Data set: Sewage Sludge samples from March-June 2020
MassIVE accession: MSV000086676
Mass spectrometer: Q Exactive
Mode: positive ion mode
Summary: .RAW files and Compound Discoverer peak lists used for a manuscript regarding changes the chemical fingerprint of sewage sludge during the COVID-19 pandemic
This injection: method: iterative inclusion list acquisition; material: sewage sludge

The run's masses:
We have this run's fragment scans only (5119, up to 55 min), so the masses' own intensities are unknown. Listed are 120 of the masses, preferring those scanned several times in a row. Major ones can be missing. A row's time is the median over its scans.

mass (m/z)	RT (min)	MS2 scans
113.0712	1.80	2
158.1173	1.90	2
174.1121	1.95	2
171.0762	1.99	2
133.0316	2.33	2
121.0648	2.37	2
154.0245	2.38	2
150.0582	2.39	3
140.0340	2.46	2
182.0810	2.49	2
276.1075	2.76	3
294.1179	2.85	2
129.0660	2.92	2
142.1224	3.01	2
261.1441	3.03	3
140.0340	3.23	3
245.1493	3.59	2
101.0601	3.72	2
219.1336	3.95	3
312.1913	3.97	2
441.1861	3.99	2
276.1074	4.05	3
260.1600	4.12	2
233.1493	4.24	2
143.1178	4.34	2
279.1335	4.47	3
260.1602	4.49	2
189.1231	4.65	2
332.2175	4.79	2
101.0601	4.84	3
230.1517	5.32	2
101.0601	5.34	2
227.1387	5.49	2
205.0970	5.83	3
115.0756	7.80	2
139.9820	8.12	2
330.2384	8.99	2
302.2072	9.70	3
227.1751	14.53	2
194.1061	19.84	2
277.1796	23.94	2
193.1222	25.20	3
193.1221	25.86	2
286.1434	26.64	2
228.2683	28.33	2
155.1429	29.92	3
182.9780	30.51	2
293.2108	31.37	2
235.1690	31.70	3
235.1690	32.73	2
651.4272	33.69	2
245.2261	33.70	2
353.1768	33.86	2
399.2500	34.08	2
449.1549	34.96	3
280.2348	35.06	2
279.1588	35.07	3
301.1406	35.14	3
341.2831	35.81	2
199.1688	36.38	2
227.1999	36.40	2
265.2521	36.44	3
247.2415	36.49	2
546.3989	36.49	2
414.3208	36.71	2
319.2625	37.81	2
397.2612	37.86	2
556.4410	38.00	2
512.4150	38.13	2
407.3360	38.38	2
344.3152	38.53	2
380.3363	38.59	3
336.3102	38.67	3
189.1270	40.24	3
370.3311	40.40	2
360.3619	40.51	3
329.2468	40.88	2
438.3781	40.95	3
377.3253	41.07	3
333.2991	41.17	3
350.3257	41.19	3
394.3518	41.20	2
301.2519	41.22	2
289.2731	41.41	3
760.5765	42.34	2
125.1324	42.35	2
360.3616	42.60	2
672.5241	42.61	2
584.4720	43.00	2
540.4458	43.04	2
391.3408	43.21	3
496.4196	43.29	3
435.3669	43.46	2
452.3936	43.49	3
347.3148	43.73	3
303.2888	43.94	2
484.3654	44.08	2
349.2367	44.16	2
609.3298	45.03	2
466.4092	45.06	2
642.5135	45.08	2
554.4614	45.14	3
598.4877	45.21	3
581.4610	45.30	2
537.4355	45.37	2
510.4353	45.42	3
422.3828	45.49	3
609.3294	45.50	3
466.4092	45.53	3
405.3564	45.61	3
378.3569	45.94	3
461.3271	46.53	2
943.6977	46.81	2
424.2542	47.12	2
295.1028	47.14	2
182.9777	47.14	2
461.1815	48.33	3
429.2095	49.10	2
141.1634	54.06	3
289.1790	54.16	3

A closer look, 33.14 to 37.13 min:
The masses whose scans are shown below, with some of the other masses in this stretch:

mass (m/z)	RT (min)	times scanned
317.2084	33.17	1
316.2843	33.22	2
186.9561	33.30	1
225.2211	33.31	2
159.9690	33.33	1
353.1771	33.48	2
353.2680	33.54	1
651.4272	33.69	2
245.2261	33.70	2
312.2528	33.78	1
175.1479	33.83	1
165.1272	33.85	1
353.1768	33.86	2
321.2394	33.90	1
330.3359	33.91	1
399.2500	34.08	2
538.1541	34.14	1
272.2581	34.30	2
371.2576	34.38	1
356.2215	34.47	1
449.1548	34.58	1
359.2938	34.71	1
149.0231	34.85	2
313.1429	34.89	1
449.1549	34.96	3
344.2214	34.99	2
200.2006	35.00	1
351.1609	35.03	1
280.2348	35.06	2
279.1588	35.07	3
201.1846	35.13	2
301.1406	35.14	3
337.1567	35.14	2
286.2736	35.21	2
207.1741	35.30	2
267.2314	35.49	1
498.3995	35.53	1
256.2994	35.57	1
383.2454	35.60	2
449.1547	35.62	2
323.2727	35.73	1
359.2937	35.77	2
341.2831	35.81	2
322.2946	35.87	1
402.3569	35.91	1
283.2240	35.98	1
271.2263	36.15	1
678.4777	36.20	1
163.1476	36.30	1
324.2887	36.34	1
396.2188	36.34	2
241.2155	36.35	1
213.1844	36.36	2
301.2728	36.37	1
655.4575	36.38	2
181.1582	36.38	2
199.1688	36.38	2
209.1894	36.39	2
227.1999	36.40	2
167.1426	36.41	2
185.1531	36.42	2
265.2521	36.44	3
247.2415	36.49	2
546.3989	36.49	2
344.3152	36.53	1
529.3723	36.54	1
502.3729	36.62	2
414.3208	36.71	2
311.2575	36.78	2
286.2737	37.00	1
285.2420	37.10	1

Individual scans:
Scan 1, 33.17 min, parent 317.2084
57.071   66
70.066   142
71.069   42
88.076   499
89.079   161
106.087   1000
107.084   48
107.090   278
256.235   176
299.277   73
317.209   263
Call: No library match. No formula scored well. Small ions: 106.087 C4H12NO2+, 88.076 C4H10NO+.

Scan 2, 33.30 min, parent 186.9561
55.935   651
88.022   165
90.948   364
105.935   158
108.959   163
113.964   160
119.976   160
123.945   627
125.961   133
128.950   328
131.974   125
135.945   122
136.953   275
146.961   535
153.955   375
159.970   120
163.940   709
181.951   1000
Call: Reads as inorganic or metal-containing ion.

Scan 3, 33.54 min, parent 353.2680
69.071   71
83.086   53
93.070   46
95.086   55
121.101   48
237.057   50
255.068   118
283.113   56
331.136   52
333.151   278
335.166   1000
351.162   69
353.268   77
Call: Best ion formula, uncertain: C21H37O4+. The call may need more than this one scan. Much of the strong signal is not assigned to this ion.

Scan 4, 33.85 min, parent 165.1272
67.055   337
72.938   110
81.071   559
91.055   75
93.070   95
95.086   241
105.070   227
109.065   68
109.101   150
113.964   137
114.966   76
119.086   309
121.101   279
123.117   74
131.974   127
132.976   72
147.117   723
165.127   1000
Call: Assigned ions: 147.117 C11H15+, 81.071 C6H9+, 67.055 C5H7+. Likely formula C11H16O ([M+H]+, ion C11H17O+).
Ranked candidates for C11H16O [M+H]+:
  bicyclo[5.3.1]undec-7-en-2-one, O=C1CCCCC2=CCCC1C2, p=10%
  something else, p=90%

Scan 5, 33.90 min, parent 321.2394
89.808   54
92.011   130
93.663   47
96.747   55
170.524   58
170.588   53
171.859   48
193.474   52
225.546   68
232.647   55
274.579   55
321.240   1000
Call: Ion formula C18H34NaO3+; adduct and structure open. Another ion of the same compound would help confirm this.

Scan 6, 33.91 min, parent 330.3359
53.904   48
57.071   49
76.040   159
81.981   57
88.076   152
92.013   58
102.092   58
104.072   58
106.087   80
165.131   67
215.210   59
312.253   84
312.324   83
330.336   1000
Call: Peaks explained: 106.087 C4H12NO2+, 102.092 C5H12NO+, 88.076 C4H10NO+, 76.040 C2H6NO2+. Likely formula C20H43NO2 ([M+H]+, ion C20H44NO2+).
Ranked candidates:
  2-[hexadecyl(2-hydroxyethyl)amino]ethanol, CCCCCCCCCCCCCCCCN(CCO)CCO as [M+H]+, p=39%
  eicosanoate, CCCCCCCCCCCCCCCCCCCC(=O)O as [M+NH4]+, p=8%
  something else, p=53%

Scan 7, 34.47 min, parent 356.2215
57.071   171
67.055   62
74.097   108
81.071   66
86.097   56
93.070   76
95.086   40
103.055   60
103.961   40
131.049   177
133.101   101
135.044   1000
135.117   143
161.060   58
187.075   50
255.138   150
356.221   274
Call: Fragment formulas: 135.117 C10H15+, 135.044 C8H7O2+, 133.101 C10H13+, 131.049 C9H7O+, 74.097 C4H12N+, 57.071 C4H9+. Ion formula C22H30NO3+; adduct and structure open. Likely class: Benzodioxoles.

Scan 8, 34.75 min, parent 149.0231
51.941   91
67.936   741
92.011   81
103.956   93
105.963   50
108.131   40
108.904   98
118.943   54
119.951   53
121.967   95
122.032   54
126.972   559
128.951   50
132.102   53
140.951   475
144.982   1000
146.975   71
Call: Ion formula C8H5O3+; adduct and structure open. Possibly formed in the source. Much of the strong signal is not assigned to this ion.

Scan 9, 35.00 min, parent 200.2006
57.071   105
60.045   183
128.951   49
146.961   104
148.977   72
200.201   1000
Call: Fragment formulas: 60.045 C2H6NO+, 57.071 C4H9+. Likely formula C12H25NO ([M+H]+, ion C12H26NO+).
Ranked candidates for C12H25NO [M+H]+:
  N-decylacetamide, CCCCCCCCCCNC(C)=O, p=28%
  N-(8-methylnonyl)acetamide, CC(=O)NCCCCCCCC(C)C, p=20%
  N-[(7S)-7-methylnonyl]acetamide, CCC(C)CCCCCCNC(C)=O, p=5%
  something else, p=47%

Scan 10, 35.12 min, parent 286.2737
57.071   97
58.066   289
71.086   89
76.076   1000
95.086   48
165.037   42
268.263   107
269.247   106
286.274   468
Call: Likely formula C17H35NO2 ([M+H]+, ion C17H36NO2+). Likely class: Fatty Acyls.
Ranked candidates for C17H35NO2 [M+H]+:
  N-(2-hydroxypropyl)tetradecanamide, CCCCCCCCCCCCCC(=O)NCC(C)O, p=52%
  something else, p=48%

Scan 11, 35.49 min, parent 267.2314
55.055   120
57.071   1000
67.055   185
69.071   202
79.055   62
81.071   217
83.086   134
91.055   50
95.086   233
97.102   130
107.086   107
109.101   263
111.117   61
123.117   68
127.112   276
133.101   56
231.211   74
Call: Fragment formulas: 127.112 C8H15O+, 109.101 C8H13+, 57.071 C4H9+. Ion formula C17H31O2+; adduct and structure open.
Ranked candidates for C17H32O3 [M+H-H2O]+:
  10-oxoheptadecanoic acid, CCCCCCCC(=O)CCCCCCCCC(=O)O (in silico), p=13%
  13-oxoheptadecanoic acid, CCCCC(=O)CCCCCCCCCCCC(=O)O, p=4%
  something else, p=83%

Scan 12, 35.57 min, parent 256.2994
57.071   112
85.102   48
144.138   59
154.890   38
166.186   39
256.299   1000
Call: Peaks explained: 85.102 C6H13+, 57.071 C4H9+. Ion formula C17H38N+; adduct and structure open.

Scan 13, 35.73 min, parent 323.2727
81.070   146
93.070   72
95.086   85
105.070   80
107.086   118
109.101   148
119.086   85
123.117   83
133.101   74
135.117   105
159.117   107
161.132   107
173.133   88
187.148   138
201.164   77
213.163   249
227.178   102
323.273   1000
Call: Ion formula C24H35+; adduct and structure open.

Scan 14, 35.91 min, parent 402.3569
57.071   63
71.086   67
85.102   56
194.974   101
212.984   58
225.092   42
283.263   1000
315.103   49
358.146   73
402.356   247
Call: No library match. No formula scored well. Small ions: 85.102 C6H13+, 71.086 C5H11+.

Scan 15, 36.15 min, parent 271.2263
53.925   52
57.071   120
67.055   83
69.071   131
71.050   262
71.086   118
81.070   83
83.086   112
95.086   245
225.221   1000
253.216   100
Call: Fragment formulas: 95.086 C7H11+, 71.050 C4H7O+. Likely formula C16H30O3 ([M+H]+, ion C16H31O3+).

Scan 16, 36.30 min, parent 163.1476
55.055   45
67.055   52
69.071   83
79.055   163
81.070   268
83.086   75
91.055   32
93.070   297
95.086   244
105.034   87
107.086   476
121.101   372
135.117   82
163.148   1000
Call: Fragment formulas: 121.101 C9H13+, 107.086 C8H11+, 93.070 C7H9+, 81.070 C6H9+. Ion formula C12H19+; adduct and structure open. Possibly formed in the source.

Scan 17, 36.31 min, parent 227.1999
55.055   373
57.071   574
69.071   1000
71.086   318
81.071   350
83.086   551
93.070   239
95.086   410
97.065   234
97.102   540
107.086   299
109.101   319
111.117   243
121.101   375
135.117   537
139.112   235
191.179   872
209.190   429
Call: Assigned product ions: 191.179 C14H23+, 69.071 C5H9+, 57.071 C4H9+. Ion formula C14H27O2+; adduct and structure open.

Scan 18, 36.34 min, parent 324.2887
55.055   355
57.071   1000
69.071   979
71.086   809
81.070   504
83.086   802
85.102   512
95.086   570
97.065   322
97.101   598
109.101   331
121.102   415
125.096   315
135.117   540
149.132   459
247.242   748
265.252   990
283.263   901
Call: Peaks explained: 97.101 C7H13+, 95.086 C7H11+, 83.086 C6H11+, 71.086 C5H11+, 69.071 C5H9+, 57.071 C4H9+. Ion formula C20H38NO2+; adduct and structure open.

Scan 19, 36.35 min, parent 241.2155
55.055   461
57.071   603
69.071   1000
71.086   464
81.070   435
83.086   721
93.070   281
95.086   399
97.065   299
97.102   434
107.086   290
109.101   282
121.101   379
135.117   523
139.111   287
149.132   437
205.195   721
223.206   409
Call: Assigned product ions: 83.086 C6H11+, 69.071 C5H9+. Ion formula C15H29O2+; adduct and structure open.

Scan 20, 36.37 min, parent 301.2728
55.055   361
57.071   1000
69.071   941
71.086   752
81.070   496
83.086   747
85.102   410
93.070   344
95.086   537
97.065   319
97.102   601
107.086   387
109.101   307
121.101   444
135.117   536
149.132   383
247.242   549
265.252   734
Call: Assigned ions: 97.102 C7H13+, 95.086 C7H11+, 83.086 C6H11+, 71.086 C5H11+, 69.071 C5H9+, 57.071 C4H9+. Likely formula C18H36O3 ([M+H]+, ion C18H37O3+).
Ranked candidates for C18H36O3 [M+H]+:
  18-hydroxyoctadecanoic acid, O=C(O)CCCCCCCCCCCCCCCCCO, p=14%
  10(S)-Hydroxyoctadecanoic acid, CCCCCCCCC(O)CCCCCCCCC(=O)O, p=7%
  something else, p=79%

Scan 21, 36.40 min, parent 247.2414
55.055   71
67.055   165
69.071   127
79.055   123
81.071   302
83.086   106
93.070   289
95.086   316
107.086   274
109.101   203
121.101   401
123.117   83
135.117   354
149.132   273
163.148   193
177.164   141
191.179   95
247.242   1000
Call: Fragment formulas: 135.117 C10H15+, 121.101 C9H13+, 107.086 C8H11+, 95.086 C7H11+, 93.070 C7H9+, 81.071 C6H9+. Ion formula C18H31+; adduct and structure open.

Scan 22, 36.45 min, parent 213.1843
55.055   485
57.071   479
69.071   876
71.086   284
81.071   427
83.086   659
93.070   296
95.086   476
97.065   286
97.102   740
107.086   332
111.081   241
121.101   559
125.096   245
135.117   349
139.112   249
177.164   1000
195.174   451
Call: Peaks explained: 177.164 C13H21+, 69.071 C5H9+. Ion formula C13H25O2+; adduct and structure open.
Ranked candidates:
  13-Hydroxytridecanoic acid, O=C(O)CCCCCCCCCCCCO as [M+H-H2O]+, p=4%
  delta-Tridecalactone, CCCCCCCCC1CCCC(=O)O1 as [M+H]+, p=4%
  8-hydroxytridecanoic acid, CCCCCC(O)CCCCCCC(=O)O as [M+H-H2O]+, p=3%
  something else, p=89%

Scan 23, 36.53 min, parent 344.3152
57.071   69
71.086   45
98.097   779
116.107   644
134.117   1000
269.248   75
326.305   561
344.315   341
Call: Likely formula C20H41NO3 ([M+H]+, ion C20H42NO3+).
Ranked candidates for C20H41NO3 [M+H]+:
  N,N-bis(2-hydroxypropyl)tetradecanamide, CCCCCCCCCCCCCC(=O)N(CC(C)O)CC(C)O, p=48%
  something else, p=52%

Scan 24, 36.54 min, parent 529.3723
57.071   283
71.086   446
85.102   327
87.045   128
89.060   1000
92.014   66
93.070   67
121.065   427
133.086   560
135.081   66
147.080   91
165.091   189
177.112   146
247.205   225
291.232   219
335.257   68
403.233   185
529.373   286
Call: Assigned product ions: 121.065 C8H9O+, 85.102 C6H13+, 71.086 C5H11+, 57.071 C4H9+. Likely formula C29H52O8 ([M+H]+, ion C29H53O8+).
Ranked candidates for C29H52O8 [M+H]+:
  CCCCCCCCCc1ccc(OCCOCCOCCOCCOCCOCCOCCO)cc1, p=43%
  CCCCCCC(C)(C)c1ccc(OCCOCCOCCOCCOCCOCCOCCO)cc1, p=5%
  CCCCCCCCCc1ccccc1OCCOCCOCCOCCOCCOCCOCCO, p=3%
  something else, p=49%

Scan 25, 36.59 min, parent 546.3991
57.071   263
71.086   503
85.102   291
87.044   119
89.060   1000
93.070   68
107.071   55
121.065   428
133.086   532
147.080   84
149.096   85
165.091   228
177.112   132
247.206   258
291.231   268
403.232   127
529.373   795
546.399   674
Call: Comes out with scan 24, and the two masses fit one molecule, C29H52O8, as [M+H]+ there and [M+NH4]+ here. Assigned ions: 121.065 C8H9O+, 85.102 C6H13+, 71.086 C5H11+, 57.071 C4H9+. Tentatively CCCCCCCCCc1ccc(OCCOCCOCCOCCOCCOCCOCCO)cc1 (C29H52O8, [M+NH4]+).
Ranked candidates for C29H52O8 [M+NH4]+:
  CCCCCCCCCc1ccc(OCCOCCOCCOCCOCCOCCOCCO)cc1, p=56%
  CCCCCCC(C)(C)c1ccc(OCCOCCOCCOCCOCCOCCOCCO)cc1, p=9%
  CCC(C)CCC(CC)c1ccc(OCCOCCOCCOCCOCCOCCOCCO)cc1, p=4%
  something else, p=31%

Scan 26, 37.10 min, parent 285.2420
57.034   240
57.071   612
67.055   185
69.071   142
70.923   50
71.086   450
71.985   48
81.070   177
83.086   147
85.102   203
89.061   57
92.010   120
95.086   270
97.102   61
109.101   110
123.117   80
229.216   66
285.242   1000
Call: Fragment formulas: 95.086 C7H11+, 71.086 C5H11+, 57.071 C4H9+, 57.034 C3H5O+. A weak lead: MG 14:0, C17H34O4, [M+H-H2O]+.

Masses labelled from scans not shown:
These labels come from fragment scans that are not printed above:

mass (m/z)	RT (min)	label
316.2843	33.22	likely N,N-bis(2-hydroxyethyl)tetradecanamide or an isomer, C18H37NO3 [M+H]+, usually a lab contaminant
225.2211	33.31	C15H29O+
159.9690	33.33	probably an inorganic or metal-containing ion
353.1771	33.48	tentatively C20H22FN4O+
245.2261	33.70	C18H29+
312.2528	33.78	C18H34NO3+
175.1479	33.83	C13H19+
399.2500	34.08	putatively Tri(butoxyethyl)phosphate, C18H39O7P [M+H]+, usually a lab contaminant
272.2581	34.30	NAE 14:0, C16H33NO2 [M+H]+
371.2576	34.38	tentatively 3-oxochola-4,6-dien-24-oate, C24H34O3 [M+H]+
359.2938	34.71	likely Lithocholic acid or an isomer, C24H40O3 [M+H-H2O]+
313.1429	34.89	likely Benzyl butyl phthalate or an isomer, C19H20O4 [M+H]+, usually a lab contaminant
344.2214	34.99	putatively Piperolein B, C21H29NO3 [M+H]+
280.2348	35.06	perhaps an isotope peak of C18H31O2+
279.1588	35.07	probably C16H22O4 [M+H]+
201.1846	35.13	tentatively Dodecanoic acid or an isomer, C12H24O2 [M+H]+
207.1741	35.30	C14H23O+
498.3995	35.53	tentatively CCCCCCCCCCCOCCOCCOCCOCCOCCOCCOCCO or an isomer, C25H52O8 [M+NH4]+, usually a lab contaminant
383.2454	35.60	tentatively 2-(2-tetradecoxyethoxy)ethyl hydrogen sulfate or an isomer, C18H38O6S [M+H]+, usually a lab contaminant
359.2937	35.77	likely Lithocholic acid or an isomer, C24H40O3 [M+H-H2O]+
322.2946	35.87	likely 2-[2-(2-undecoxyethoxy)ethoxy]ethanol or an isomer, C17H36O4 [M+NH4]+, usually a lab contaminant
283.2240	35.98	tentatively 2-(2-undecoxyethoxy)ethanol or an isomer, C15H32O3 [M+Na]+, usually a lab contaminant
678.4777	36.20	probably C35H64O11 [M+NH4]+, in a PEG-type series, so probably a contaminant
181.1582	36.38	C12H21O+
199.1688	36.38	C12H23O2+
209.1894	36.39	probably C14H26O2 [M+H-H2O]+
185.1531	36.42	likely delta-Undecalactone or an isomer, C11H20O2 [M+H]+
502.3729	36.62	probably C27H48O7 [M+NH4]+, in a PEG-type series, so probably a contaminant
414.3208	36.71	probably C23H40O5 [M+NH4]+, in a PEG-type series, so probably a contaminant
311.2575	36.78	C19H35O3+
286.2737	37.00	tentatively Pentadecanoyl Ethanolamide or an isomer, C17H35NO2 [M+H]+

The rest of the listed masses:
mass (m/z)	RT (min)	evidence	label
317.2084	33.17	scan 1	no label
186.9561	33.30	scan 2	probably an inorganic or metal-containing ion
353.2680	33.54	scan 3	tentatively C21H37O4+ (the spectrum may be mixed)
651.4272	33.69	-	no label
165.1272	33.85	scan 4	probably C11H16O [M+H]+
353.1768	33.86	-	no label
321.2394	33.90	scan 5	probably C18H34NaO3+
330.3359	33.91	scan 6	probably C20H43NO2 [M+H]+
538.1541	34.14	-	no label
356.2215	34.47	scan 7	C22H30NO3+
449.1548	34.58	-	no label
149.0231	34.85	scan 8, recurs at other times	probably C8H5O3+ (the spectrum may be mixed) (perhaps background, or a peak's tail)
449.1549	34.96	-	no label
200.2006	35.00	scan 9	probably C12H25NO [M+H]+
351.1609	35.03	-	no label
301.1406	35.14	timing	probably [M+Na]+ of the molecule that gives 279.1588 (C16H22O4)
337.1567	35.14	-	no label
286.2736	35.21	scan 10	probably C17H35NO2 [M+H]+
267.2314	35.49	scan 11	C17H31O2+
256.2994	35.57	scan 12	C17H38N+
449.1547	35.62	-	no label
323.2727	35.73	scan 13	C24H35+
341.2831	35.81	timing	probably [M+H-2H2O]+ of the molecule that gives 359.2937 (likely Lithocholic acid or an isomer)
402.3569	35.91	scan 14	no label
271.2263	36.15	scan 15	probably C16H30O3 [M+H]+
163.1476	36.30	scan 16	C12H19+
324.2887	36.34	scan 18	C20H38NO2+
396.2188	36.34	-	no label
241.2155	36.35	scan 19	C15H29O2+
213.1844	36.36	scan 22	C13H25O2+
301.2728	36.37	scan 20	probably C18H36O3 [M+H]+
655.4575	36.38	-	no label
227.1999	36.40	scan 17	C14H27O2+
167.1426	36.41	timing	probably [M+H-H2O]+ of the molecule that gives 185.1531 (likely delta-Undecalactone or an isomer)
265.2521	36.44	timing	probably [M+H-2H2O]+ of the molecule that gives 301.2728 (C18H36O3)
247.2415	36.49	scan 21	C18H31+
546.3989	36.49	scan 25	tentatively CCCCCCCCCc1ccc(OCCOCCOCCOCCOCCOCCOCCO)cc1, C29H52O8 [M+NH4]+, usually a lab contaminant
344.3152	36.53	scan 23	probably C20H41NO3 [M+H]+
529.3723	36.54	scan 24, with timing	probably [M+H]+ of the molecule that gives 546.3989 (tentatively CCCCCCCCCc1ccc(OCCOCCOCCOCCOCCOCCOCCO)cc1), usually a lab contaminant
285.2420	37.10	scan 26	tentatively MG 14:0, C17H34O4 [M+H-H2O]+

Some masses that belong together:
- At 35.07 min, 2 masses probably come from one molecule, C16H22O4: 279.1588 [M+H]+ and 301.1406 [M+Na]+.
- At 35.77 min, 2 masses probably come from one molecule, likely Lithocholic acid or an isomer (C24H40O3): 359.2937 [M+H-H2O]+ and 341.2831 [M+H-2H2O]+.
- At 36.37 min, 2 masses probably come from one molecule, C18H36O3: 301.2728 [M+H]+ and 265.2521 [M+H-2H2O]+.
- At 36.42 min, 2 masses probably come from one molecule, likely delta-Undecalactone or an isomer (C11H20O2): 185.1531 [M+H]+ and 167.1426 [M+H-H2O]+.
- At 36.49 min, 2 masses probably come from one molecule, tentatively CCCCCCCCCc1ccc(OCCOCCOCCOCCOCCOCCOCCO)cc1 (C29H52O8), usually a lab contaminant: 546.3989 [M+NH4]+ and 529.3723 [M+H]+.